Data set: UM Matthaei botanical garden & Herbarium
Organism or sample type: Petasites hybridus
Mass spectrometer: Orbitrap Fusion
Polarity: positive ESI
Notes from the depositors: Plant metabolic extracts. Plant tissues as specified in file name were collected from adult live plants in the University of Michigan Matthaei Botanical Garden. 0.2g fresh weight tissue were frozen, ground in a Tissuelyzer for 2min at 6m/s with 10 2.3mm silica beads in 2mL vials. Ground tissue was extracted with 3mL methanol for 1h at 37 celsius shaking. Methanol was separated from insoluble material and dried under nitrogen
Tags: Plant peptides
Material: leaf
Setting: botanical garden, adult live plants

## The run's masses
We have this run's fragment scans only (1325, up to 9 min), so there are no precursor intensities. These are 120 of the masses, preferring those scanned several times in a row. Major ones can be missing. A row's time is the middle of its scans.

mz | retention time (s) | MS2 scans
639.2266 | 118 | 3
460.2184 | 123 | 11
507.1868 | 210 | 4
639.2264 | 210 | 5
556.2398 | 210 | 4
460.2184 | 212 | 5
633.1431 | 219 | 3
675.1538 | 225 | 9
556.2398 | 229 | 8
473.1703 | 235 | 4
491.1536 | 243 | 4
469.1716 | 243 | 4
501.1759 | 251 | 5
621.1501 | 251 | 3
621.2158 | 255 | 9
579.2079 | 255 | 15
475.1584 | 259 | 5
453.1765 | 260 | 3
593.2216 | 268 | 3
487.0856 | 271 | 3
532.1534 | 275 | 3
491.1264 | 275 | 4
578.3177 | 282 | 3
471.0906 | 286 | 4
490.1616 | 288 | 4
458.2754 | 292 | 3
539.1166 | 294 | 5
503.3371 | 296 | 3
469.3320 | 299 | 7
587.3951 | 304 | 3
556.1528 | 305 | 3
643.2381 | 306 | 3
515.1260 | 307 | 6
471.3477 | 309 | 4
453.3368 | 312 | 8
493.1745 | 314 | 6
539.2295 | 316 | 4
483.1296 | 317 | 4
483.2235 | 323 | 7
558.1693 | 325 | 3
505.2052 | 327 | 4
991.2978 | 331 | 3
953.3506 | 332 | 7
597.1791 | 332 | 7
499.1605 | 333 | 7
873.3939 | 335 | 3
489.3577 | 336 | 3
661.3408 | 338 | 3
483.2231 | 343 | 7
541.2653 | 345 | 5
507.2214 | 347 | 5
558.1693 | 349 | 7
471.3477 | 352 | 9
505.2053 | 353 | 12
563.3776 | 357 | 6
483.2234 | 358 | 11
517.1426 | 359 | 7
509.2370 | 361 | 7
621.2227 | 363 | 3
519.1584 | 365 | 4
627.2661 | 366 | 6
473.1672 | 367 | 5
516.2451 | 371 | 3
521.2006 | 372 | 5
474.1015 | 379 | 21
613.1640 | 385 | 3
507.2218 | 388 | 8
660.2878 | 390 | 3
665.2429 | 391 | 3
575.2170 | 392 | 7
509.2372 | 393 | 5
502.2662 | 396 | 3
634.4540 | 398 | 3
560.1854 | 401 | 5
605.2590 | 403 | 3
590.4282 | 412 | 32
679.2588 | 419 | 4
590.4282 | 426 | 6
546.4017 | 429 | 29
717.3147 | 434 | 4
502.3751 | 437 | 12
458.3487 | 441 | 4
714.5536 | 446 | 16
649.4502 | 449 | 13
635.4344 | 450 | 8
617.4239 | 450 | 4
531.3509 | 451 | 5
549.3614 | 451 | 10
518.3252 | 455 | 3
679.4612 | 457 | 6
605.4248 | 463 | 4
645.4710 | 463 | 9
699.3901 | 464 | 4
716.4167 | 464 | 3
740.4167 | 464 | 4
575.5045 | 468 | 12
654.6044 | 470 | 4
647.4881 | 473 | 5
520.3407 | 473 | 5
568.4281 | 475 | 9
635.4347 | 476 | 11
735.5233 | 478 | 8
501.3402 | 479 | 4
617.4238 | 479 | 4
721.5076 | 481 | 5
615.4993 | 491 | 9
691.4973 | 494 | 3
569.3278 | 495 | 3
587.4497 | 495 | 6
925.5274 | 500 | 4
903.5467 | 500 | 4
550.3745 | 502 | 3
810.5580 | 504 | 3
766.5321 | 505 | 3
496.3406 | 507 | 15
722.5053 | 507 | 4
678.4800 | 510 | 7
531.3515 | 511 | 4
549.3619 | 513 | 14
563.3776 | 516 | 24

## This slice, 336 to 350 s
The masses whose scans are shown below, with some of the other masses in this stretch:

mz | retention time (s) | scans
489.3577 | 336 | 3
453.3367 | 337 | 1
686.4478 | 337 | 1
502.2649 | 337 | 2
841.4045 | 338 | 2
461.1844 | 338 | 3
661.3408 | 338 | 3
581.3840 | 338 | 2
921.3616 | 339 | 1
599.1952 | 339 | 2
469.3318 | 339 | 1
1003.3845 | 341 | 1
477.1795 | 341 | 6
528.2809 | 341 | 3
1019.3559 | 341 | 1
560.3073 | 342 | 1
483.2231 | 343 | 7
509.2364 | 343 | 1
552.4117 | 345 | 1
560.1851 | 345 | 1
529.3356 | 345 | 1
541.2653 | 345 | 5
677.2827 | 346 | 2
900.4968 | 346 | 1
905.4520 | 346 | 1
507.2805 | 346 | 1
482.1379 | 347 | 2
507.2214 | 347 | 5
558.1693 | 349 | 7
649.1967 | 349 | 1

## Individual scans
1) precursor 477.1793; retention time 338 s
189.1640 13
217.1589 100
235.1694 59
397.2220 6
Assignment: Likely formula C21H32O10S ([M+H]+, ion C21H33O10S+).
Assigned peaks:
  189.1640: C14H21+
  217.1589: C15H21O+
  235.1694: C15H23O2+
  397.2220: C21H33O7+ (SO3 lost)

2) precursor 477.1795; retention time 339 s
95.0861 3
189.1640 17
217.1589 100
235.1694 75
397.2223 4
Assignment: Likely formula C21H32O10S ([M+H]+, ion C21H33O10S+).
Assigned peaks:
  189.1640: C14H21+
  217.1589: C15H21O+
  235.1694: C15H23O2+

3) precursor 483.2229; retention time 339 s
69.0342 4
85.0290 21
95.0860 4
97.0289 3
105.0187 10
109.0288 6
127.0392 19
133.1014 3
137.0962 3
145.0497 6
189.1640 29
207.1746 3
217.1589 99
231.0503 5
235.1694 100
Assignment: Composition C24H35O10+; not identified further. Likely class: Prenol lipids.
Assigned peaks:
  69.0342: C4H5O+
  85.0290: C4H5O2+
  95.0860: C7H11+
  105.0187: C3H5O4+
  109.0288: C6H5O2+
  127.0392: C6H7O3+
  145.0497: C6H9O4+
  189.1640: C14H21+
  217.1589: C15H21O+
  231.0503: C9H11O7+
  235.1694: C15H23O2+

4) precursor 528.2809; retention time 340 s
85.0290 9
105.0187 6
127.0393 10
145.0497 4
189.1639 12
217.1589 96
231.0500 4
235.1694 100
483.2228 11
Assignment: Likely formula C26H38O10 ([M+NH4]+, ion C26H42NO10+).
Assigned peaks:
  85.0290: C4H5O2+
  105.0187: C3H5O4+
  127.0393: C6H7O3+
  189.1639: C14H21+
  217.1589: C15H21O+
  231.0500: C9H11O7+
  235.1694: C15H23O2+
  483.2228: C24H35O10+ (C2H7N lost)

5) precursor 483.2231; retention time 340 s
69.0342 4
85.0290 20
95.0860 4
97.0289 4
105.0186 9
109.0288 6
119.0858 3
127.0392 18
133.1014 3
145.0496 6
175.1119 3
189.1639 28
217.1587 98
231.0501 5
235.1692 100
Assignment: Composition C24H35O10+; not identified further. Likely class: Prenol lipids.
Assigned peaks:
  85.0290: C4H5O2+
  95.0860: C7H11+
  105.0186: C3H5O4+
  109.0288: C6H5O2+
  127.0392: C6H7O3+
  145.0496: C6H9O4+
  189.1639: C14H21+
  217.1587: C15H21O+
  231.0501: C9H11O7+
  235.1692: C15H23O2+

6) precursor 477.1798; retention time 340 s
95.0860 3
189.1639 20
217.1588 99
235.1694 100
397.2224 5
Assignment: Likely formula C21H32O10S ([M+H]+, ion C21H33O10S+).
Assigned peaks:
  189.1639: C14H21+
  217.1588: C15H21O+
  235.1694: C15H23O2+
  397.2224: C21H33O7+ (SO3 lost)

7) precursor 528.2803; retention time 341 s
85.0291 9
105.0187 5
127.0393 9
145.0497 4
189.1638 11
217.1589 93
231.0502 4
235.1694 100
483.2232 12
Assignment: Likely formula C26H38O10 ([M+NH4]+, ion C26H42NO10+).
Assigned peaks:
  85.0291: C4H5O2+
  105.0187: C3H5O4+
  127.0393: C6H7O3+
  189.1638: C14H21+
  217.1589: C15H21O+
  231.0502: C9H11O7+
  235.1694: C15H23O2+
  483.2232: C24H35O10+ (C2H7N lost)

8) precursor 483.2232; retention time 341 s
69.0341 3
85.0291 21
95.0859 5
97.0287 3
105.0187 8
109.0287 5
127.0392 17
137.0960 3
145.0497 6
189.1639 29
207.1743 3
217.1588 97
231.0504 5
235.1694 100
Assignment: Composition C24H35O10+; not identified further. Likely class: Prenol lipids.
Assigned peaks:
  85.0291: C4H5O2+
  95.0859: C7H11+
  105.0187: C3H5O4+
  109.0287: C6H5O2+
  127.0392: C6H7O3+
  145.0497: C6H9O4+
  189.1639: C14H21+
  217.1588: C15H21O+
  231.0504: C9H11O7+
  235.1694: C15H23O2+

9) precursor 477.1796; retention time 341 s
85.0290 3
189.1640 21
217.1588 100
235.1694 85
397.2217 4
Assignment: Likely formula C21H32O10S ([M+H]+, ion C21H33O10S+).
Assigned peaks:
  189.1640: C14H21+
  217.1588: C15H21O+
  235.1694: C15H23O2+

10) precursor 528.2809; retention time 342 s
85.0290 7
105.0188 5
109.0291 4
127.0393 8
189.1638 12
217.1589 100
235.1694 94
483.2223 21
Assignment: Likely formula C26H38O10 ([M+NH4]+, ion C26H42NO10+).
Assigned peaks:
  85.0290: C4H5O2+
  105.0188: C3H5O4+
  127.0393: C6H7O3+
  189.1638: C14H21+
  217.1589: C15H21O+
  235.1694: C15H23O2+
  483.2223: C24H35O10+ (C2H7N lost)

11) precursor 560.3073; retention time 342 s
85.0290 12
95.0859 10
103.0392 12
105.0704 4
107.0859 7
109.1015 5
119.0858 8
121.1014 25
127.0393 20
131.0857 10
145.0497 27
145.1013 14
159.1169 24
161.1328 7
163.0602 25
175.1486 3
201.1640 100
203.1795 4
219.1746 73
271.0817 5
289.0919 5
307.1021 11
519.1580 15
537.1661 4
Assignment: Likely formula C27H42O11 ([M+NH4]+, ion C27H46NO11+).
Assigned peaks:
  85.0290: C4H5O2+
  95.0859: C7H11+
  103.0392: C4H7O3+
  107.0859: C8H11+
  109.1015: C8H13+
  119.0858: C9H11+
  121.1014: C9H13+
  127.0393: C6H7O3+
  131.0857: C10H11+
  145.0497: C6H9O4+
  145.1013: C11H13+
  159.1169: C12H15+
  161.1328: C12H17+
  163.0602: C6H11O5+
  201.1640: C15H21+
  203.1795: C15H23+
  219.1746: C15H23O+
  271.0817: C12H15O7+
  289.0919: C12H17O8+
  307.1021: C12H19O9+

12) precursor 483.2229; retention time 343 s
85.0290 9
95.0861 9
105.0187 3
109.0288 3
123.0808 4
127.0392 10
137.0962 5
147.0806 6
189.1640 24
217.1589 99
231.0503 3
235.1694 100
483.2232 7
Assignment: Composition C24H35O10+; not identified further. Likely class: Prenol lipids.
Assigned peaks:
  85.0290: C4H5O2+
  95.0861: C7H11+
  123.0808: C8H11O+
  127.0392: C6H7O3+
  137.0962: C9H13O+
  147.0806: C10H11O+
  189.1640: C14H21+
  217.1589: C15H21O+
  235.1694: C15H23O2+
  483.2232: precursor

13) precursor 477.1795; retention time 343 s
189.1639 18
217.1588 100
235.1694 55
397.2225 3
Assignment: Likely formula C21H32O10S ([M+H]+, ion C21H33O10S+).
Assigned peaks:
  189.1639: C14H21+
  217.1588: C15H21O+
  235.1694: C15H23O2+

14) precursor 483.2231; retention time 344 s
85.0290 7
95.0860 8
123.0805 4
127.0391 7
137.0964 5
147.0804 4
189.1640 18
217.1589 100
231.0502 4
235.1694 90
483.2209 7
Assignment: Composition C24H35O10+; not identified further. Likely class: Prenol lipids.
Assigned peaks:
  85.0290: C4H5O2+
  95.0860: C7H11+
  127.0391: C6H7O3+
  137.0964: C9H13O+
  189.1640: C14H21+
  217.1589: C15H21O+
  235.1694: C15H23O2+
  483.2209: precursor

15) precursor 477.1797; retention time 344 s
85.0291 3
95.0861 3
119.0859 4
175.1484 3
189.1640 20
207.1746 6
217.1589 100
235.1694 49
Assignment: Tentative composition C21H33O10S+.
Assigned peaks:
  189.1640: C14H21+
  207.1746: C14H23O+
  217.1589: C15H21O+
  235.1694: C15H23O2+

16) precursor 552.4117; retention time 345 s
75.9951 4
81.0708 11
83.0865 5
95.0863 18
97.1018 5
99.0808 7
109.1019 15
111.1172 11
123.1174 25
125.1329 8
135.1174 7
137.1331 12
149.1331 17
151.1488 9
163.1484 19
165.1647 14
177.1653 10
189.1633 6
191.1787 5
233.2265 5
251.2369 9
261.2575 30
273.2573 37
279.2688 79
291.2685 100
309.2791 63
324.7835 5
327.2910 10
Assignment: Small ions: 165.1647 C12H21+, 163.1484 C12H19+, 151.1488 C11H19+, 149.1331 C11H17+, 137.1331 C10H17+, 135.1174 C10H15+, 125.1329 C9H17+, 123.1174 C9H15+, 111.1172 C8H15+, 109.1019 C8H13+, 99.0808 C6H11O+, 97.1018 C7H13+, 95.0863 C7H11+.

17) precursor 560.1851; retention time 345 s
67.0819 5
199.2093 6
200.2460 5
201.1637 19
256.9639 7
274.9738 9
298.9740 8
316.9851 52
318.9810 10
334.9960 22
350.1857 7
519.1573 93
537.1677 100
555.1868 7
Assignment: Tentative composition C28H31O12+. The selected precursor is its M+1 isotope peak.

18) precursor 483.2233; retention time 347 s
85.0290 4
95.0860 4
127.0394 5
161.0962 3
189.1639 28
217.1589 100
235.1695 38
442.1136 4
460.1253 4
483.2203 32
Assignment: Composition C24H35O10+; not identified further. Likely class: Prenol lipids.
Assigned peaks:
  85.0290: C4H5O2+
  95.0860: C7H11+
  127.0394: C6H7O3+
  189.1639: C14H21+
  217.1589: C15H21O+
  235.1695: C15H23O2+
  483.2203: precursor

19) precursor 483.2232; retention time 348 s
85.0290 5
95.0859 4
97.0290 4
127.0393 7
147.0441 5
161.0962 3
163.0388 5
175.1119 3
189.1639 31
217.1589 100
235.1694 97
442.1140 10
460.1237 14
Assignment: Composition C24H35O10+; not identified further. Likely class: Prenol lipids.
Assigned peaks:
  85.0290: C4H5O2+
  95.0859: C7H11+
  127.0393: C6H7O3+
  147.0441: C9H7O2+
  163.0388: C9H7O3+
  189.1639: C14H21+
  217.1589: C15H21O+
  235.1694: C15H23O2+

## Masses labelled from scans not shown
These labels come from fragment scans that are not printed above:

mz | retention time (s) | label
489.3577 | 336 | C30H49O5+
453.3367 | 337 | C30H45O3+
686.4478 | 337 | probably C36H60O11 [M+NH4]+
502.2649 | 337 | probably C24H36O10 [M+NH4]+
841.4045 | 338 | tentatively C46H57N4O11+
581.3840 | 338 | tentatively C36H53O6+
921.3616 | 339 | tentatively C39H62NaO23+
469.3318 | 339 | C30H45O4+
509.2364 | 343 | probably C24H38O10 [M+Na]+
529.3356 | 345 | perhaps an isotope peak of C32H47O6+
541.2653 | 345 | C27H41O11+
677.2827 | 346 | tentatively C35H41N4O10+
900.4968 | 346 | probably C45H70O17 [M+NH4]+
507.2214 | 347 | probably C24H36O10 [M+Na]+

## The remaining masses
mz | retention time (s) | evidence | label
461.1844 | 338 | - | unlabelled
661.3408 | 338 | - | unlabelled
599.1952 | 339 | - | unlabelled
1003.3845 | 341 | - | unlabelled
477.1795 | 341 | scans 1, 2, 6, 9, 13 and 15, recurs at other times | probably C21H32O10S [M+H]+ (perhaps background, or a peak's tail)
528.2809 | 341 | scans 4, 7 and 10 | probably C26H38O10 [M+NH4]+
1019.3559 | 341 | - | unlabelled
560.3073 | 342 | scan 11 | probably C27H42O11 [M+NH4]+
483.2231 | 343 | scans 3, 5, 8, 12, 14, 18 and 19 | C24H35O10+
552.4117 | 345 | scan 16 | unlabelled
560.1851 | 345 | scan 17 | perhaps an isotope peak of C28H31O12+
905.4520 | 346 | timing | probably [M+Na]+ of the molecule that gives 900.4968 (C45H70O17)
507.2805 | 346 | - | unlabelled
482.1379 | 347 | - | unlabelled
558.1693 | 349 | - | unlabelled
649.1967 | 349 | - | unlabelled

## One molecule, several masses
- At 346 s, 2 masses probably come from one molecule, C45H70O17: 900.4968 [M+NH4]+ and 905.4520 [M+Na]+.